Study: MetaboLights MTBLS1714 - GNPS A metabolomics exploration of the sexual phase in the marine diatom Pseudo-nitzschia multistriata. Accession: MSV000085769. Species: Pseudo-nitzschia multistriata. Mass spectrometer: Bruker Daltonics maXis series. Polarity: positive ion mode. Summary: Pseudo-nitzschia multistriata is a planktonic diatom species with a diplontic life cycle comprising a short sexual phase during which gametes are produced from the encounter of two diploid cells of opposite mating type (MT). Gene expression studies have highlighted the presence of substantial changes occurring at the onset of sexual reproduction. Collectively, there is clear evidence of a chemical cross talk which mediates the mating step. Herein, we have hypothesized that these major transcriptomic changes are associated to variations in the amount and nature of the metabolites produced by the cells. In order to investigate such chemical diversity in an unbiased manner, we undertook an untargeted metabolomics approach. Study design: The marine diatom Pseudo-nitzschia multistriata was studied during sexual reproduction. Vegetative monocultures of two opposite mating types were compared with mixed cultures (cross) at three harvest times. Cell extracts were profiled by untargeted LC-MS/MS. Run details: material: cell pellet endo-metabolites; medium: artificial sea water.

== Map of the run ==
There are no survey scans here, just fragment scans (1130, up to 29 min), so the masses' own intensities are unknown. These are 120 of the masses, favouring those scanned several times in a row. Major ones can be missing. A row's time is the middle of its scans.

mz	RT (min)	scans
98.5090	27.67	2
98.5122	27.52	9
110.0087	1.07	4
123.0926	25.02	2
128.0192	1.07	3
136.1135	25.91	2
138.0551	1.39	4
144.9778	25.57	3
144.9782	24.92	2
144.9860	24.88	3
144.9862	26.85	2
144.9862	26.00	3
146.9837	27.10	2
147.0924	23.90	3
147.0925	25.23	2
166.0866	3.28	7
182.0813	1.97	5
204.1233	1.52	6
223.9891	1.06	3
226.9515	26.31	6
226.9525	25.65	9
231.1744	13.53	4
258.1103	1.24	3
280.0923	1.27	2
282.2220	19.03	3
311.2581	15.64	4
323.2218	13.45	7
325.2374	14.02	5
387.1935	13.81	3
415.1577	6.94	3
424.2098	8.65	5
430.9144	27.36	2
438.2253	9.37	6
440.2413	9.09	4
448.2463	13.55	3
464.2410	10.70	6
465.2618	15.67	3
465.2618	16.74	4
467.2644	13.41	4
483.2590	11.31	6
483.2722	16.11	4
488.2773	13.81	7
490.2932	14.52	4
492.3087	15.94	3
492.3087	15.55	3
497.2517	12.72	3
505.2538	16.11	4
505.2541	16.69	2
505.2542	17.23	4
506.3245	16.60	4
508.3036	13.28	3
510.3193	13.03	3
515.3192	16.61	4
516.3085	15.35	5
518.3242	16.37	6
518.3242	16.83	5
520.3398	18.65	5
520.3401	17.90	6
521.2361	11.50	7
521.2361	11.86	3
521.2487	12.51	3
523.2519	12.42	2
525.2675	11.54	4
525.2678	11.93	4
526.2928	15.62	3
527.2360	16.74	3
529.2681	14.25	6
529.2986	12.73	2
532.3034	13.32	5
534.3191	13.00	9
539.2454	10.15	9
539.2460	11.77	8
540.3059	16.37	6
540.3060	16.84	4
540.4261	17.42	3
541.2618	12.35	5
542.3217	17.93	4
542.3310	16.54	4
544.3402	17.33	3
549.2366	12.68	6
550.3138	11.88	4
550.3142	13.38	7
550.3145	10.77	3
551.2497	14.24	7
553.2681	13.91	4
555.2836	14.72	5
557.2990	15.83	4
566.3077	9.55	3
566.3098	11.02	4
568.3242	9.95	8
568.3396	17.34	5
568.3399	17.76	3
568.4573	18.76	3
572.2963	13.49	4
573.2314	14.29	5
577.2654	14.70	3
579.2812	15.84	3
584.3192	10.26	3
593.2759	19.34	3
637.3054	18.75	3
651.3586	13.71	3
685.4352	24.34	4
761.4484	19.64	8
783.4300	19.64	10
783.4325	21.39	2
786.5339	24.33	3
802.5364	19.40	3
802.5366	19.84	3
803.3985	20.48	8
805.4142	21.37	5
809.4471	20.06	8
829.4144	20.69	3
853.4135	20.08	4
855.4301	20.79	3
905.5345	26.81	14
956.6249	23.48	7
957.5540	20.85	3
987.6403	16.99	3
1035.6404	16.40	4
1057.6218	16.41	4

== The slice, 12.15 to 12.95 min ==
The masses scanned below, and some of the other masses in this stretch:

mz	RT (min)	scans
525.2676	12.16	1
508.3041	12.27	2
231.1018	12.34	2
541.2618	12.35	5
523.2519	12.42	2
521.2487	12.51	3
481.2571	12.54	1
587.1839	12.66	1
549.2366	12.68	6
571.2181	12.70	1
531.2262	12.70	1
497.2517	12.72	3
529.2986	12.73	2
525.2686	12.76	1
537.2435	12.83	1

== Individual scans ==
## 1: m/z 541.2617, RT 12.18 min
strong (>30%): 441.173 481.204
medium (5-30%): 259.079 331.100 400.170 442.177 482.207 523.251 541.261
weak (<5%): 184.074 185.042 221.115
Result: C25H42NaO11+; most likely C25H42O11 as [M+Na]+. No structure assigned. A better scan would help confirm this. Confidence 0.75.
Peaks:
185.042 C6H10NaO5+
221.115 C11H18NaO3+
259.079 C9H16NaO7+
331.100 C12H20NaO9+
441.173 C19H30NaO10+ loss of C6H12O
481.204 C22H34NaO10+ loss of C3H8O
523.251 C25H40NaO10+ loss of H2O
541.261 precursor

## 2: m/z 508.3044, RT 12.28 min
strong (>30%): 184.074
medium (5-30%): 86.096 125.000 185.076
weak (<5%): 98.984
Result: Tentatively the lipid PC 16:1 (C24H46NO8P, [M+H]+). Confidence 0.83.
Peaks:
86.096 C5H12N+
98.984 H4O4P+
125.000 C2H6O4P+
184.074 C5H15NO4P+

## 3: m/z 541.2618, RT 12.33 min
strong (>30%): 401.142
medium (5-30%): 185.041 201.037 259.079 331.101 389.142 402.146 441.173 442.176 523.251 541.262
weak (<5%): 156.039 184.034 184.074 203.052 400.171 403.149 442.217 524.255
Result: C25H42NaO11+; most likely C25H42O11 as [M+Na]+. No structure assigned. Confidence 0.83.
Peaks:
201.037 C6H10NaO6+
259.079 C9H16NaO7+
331.101 C12H20NaO9+
389.142 C15H26NaO10+ loss of C10H16O
401.142 C16H26NaO10+ loss of C9H16O
441.173 C19H30NaO10+ loss of C6H12O
523.251 C25H40NaO10+ loss of H2O
541.262 precursor

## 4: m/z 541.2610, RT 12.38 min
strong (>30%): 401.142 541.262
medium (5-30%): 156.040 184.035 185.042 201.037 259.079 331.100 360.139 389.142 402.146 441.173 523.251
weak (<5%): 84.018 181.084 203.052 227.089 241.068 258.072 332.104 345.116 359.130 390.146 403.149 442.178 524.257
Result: C25H42NaO11+; most likely C25H42O11 as [M+Na]+. No structure assigned. Confidence 0.83.
Peaks:
185.042 C6H10NaO5+
201.037 C6H10NaO6+
203.052 C6H12NaO6+
259.079 C9H16NaO7+
331.100 C12H20NaO9+
389.142 C15H26NaO10+ loss of C10H16O
401.142 C16H26NaO10+ loss of C9H16O
441.173 C19H30NaO10+ loss of C6H12O
523.251 C25H40NaO10+ loss of H2O
541.262 precursor

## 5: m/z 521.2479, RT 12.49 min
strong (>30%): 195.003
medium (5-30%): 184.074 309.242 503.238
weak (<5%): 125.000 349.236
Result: Best ion formula, uncertain: C22H43NaO10P+.
Peaks:
195.003 C3H9NaO6P+
309.242 C19H33O3+
349.236 C19H34NaO4+ loss of C3H9O6P
503.238 C22H41NaO9P+ loss of H2O

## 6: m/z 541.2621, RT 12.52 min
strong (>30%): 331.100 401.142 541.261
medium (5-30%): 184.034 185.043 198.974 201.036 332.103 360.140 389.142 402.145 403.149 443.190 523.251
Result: C25H42NaO11+; most likely C25H42O11 as [M+Na]+. No structure assigned. Confidence 0.80.
Peaks:
185.043 C6H10NaO5+
201.036 C6H10NaO6+
331.100 C12H20NaO9+
389.142 C15H26NaO10+ loss of C10H16O
401.142 C16H26NaO10+ loss of C9H16O
443.190 C19H32NaO10+ loss of C6H10O
523.251 C25H40NaO10+ loss of H2O
541.261 precursor

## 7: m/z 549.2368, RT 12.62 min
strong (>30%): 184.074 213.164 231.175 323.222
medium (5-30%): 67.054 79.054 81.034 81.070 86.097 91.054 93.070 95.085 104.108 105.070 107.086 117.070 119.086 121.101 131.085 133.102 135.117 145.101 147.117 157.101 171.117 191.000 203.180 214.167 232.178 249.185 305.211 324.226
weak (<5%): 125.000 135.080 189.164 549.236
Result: Low-mass fragments fit 171.117 C13H15+, 157.101 C12H13+, 147.117 C11H15+, 145.101 C11H13+, 135.117 C10H15+, 133.102 C10H13+, 131.085 C10H11+, 121.101 C9H13+, 119.086 C9H11+, 117.070 C9H9+, 107.086 C8H11+, 105.070 C8H9+, 104.108 C5H14NO+, 95.085 C7H11+, 93.070 C7H9+, 91.054 C7H7+, 86.097 C5H12N+, 81.070 C6H9+, 81.034 C5H5O+, 79.054 C6H7+, 67.054 C5H7+. Commonly read as 91.054 (benzyl or tropylium), though other structures fit.

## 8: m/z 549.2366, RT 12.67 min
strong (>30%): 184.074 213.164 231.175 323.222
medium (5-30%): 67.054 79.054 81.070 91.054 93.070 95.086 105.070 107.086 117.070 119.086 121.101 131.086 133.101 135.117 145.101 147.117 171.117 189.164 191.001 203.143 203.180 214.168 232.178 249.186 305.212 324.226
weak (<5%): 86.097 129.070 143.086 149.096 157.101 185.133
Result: Low-mass fragments fit 171.117 C13H15+, 147.117 C11H15+, 145.101 C11H13+, 135.117 C10H15+, 133.101 C10H13+, 131.086 C10H11+, 121.101 C9H13+, 119.086 C9H11+, 117.070 C9H9+, 107.086 C8H11+, 105.070 C8H9+, 95.086 C7H11+, 93.070 C7H9+, 91.054 C7H7+, 81.070 C6H9+, 79.054 C6H7+, 67.054 C5H7+. Commonly read as 91.054 (benzyl or tropylium), though other structures fit. Tentative formulas, best first: C27H38N2O8P+, score 0.14.

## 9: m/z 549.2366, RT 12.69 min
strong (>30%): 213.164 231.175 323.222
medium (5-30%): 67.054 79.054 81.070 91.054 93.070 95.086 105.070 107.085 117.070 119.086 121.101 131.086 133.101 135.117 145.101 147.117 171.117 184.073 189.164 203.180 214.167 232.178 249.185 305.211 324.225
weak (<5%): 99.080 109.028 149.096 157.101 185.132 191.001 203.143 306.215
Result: Tentatively the lipid SQMG 16:4 (C25H40O11S, [M+H]+). Confidence 0.67.
Peaks:
67.054 C5H7+
79.054 C6H7+
81.070 C6H9+
91.054 C7H7+
93.070 C7H9+
95.086 C7H11+
105.070 C8H9+
107.085 C8H11+
117.070 C9H9+
119.086 C9H11+
121.101 C9H13+
131.086 C10H11+
133.101 C10H13+
135.117 C10H15+
145.101 C11H13+
147.117 C11H15+
157.101 C12H13+
171.117 C13H15+
185.132 C14H17+
189.164 C14H21+
191.001 C6H7O5S+
203.143 C14H19O+
203.180 C15H23+
213.164 C16H21+
231.175 C16H23O+
249.185 C16H25O2+
305.211 C19H29O3+
323.222 C19H31O4+

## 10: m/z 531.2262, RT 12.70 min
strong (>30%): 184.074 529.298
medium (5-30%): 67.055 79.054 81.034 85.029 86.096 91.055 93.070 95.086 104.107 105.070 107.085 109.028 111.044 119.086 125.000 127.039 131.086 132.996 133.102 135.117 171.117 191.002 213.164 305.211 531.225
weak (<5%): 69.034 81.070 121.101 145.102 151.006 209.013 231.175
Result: Elutes with scan 9, and together they fit one molecule, C25H40O11S, as [M+H]+ there and [M+H-H2O]+ here. Without that clue: Low-mass fragments fit 171.117 C13H15+, 135.117 C10H15+, 133.102 C10H13+, 131.086 C10H11+, 127.039 C6H7O3+, 119.086 C9H11+, 111.044 C6H7O2+, 109.028 C6H5O2+, 107.085 C8H11+, 105.070 C8H9+, 104.107 C5H14NO+, 95.086 C7H11+, 93.070 C7H9+, 91.055 C7H7+, 86.096 C5H12N+, 85.029 C4H5O2+, 79.054 C6H7+, 67.055 C5H7+. Commonly read as 91.055 (benzyl or tropylium), though other structures fit.

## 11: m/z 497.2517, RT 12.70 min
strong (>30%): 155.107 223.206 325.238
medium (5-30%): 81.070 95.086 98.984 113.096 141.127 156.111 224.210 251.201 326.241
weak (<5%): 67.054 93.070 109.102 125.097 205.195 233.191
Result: Tentatively the lipid LPG 16:2;O (C22H41O10P, [M+H]+). Confidence 0.76.
Peaks:
81.070 C6H9+
93.070 C7H9+
95.086 C7H11+
98.984 H4O4P+
109.102 C8H13+
113.096 C7H13O+
141.127 C9H17O+
155.107 C9H15O2+
205.195 C15H25+
223.206 C15H27O+
251.201 C16H27O2+
325.238 C19H33O4+ loss of C3H9O6P

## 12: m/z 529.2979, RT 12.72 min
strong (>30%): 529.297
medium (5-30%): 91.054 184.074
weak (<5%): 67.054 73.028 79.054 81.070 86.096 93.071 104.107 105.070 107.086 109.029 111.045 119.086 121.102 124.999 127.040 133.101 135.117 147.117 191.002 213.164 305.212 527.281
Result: Low-mass fragments fit 147.117 C11H15+, 135.117 C10H15+, 133.101 C10H13+, 121.102 C9H13+, 119.086 C9H11+, 111.045 C6H7O2+, 109.029 C6H5O2+, 107.086 C8H11+, 105.070 C8H9+, 104.107 C5H14NO+, 91.054 C7H7+, 86.096 C5H12N+, 81.070 C6H9+, 79.054 C6H7+, 73.028 C3H5O2+, 67.054 C5H7+. Commonly read as 104.107 (choline), 91.054 (benzyl or tropylium), though other structures fit.

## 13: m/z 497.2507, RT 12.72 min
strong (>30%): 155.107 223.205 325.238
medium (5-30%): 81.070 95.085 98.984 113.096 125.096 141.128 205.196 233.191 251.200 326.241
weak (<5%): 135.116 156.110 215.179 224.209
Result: Tentatively the lipid LPG 16:2;O (C22H41O10P, [M+H]+). Confidence 0.76.
Peaks:
81.070 C6H9+
95.085 C7H11+
98.984 H4O4P+
113.096 C7H13O+
125.096 C8H13O+
141.128 C9H17O+
155.107 C9H15O2+
205.196 C15H25+
215.179 C16H23+
223.205 C15H27O+
233.191 C16H25O+
251.200 C16H27O2+
325.238 C19H33O4+ loss of C3H9O6P

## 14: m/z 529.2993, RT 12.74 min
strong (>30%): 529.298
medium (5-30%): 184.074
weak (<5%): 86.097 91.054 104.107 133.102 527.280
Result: Low-mass fragments fit 133.102 C10H13+, 104.107 C5H14NO+, 91.054 C7H7+, 86.097 C5H12N+. Commonly read as 104.107 (choline), though other structures fit.

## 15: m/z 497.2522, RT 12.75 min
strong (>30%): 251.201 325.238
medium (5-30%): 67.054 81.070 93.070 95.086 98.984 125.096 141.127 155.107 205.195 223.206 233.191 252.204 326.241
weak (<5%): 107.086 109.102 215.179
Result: Tentatively the lipid LPG 16:2;O (C22H41O10P, [M+H]+). Confidence 0.75.
Peaks:
67.054 C5H7+
81.070 C6H9+
93.070 C7H9+
95.086 C7H11+
98.984 H4O4P+
109.102 C8H13+
125.096 C8H13O+
141.127 C9H17O+
155.107 C9H15O2+
205.195 C15H25+
223.206 C15H27O+
233.191 C16H25O+
251.201 C16H27O2+
325.238 C19H33O4+ loss of C3H9O6P

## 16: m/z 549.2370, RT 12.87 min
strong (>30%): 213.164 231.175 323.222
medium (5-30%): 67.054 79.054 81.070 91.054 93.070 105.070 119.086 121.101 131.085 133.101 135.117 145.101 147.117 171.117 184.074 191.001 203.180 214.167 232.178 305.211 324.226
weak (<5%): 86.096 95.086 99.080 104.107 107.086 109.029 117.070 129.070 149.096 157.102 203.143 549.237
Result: Tentatively the lipid SQMG 16:4 (C25H40O11S, [M+H]+). Confidence 0.67.
Peaks:
67.054 C5H7+
79.054 C6H7+
81.070 C6H9+
91.054 C7H7+
93.070 C7H9+
105.070 C8H9+
107.086 C8H11+
109.029 C6H5O2+
117.070 C9H9+
119.086 C9H11+
121.101 C9H13+
129.070 C10H9+
131.085 C10H11+
133.101 C10H13+
135.117 C10H15+
145.101 C11H13+
147.117 C11H15+
157.102 C12H13+
171.117 C13H15+
191.001 C6H7O5S+
203.143 C14H19O+
203.180 C15H23+
213.164 C16H21+
231.175 C16H23O+
305.211 C19H29O3+
323.222 C19H31O4+
549.237 precursor

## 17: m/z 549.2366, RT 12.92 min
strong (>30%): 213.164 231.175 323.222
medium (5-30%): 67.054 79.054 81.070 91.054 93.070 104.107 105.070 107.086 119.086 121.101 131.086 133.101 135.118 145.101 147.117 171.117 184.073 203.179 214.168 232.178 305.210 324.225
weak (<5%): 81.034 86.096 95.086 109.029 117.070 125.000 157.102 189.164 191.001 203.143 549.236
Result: Tentatively the lipid SQMG 16:4 (C25H40O11S, [M+H]+). Confidence 0.67.
Peaks:
67.054 C5H7+
79.054 C6H7+
81.070 C6H9+
91.054 C7H7+
93.070 C7H9+
95.086 C7H11+
105.070 C8H9+
107.086 C8H11+
109.029 C6H5O2+
117.070 C9H9+
119.086 C9H11+
121.101 C9H13+
131.086 C10H11+
133.101 C10H13+
135.118 C10H15+
145.101 C11H13+
147.117 C11H15+
157.102 C12H13+
171.117 C13H15+
191.001 C6H7O5S+
203.143 C14H19O+
203.179 C15H23+
213.164 C16H21+
231.175 C16H23O+
305.210 C19H29O3+
323.222 C19H31O4+
549.236 precursor

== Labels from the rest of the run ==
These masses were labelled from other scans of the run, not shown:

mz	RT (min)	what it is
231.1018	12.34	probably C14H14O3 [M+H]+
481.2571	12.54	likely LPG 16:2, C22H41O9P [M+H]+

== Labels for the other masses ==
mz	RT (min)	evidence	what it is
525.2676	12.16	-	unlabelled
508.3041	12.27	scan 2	tentatively PC 16:1, C24H46NO8P [M+H]+
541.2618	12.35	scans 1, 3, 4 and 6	probably C25H42O11 [M+Na]+
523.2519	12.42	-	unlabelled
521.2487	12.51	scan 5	tentatively C22H43NaO10P+
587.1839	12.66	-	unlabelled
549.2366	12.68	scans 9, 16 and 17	tentatively SQMG 16:4, C25H40O11S [M+H]+
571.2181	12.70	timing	probably [M+Na]+ of the molecule that gives 549.2366 (tentatively SQMG 16:4)
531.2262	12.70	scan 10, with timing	probably [M+H-H2O]+ of the molecule that gives 549.2366 (tentatively SQMG 16:4)
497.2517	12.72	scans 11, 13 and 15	tentatively LPG 16:2;O, C22H41O10P [M+H]+
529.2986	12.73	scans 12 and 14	unlabelled
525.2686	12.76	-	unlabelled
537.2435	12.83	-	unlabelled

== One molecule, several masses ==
- At 12.68 min, 3 masses probably come from one molecule, tentatively SQMG 16:4 (C25H40O11S): 549.2366 [M+H]+, 571.2181 [M+Na]+ and 531.2262 [M+H-H2O]+.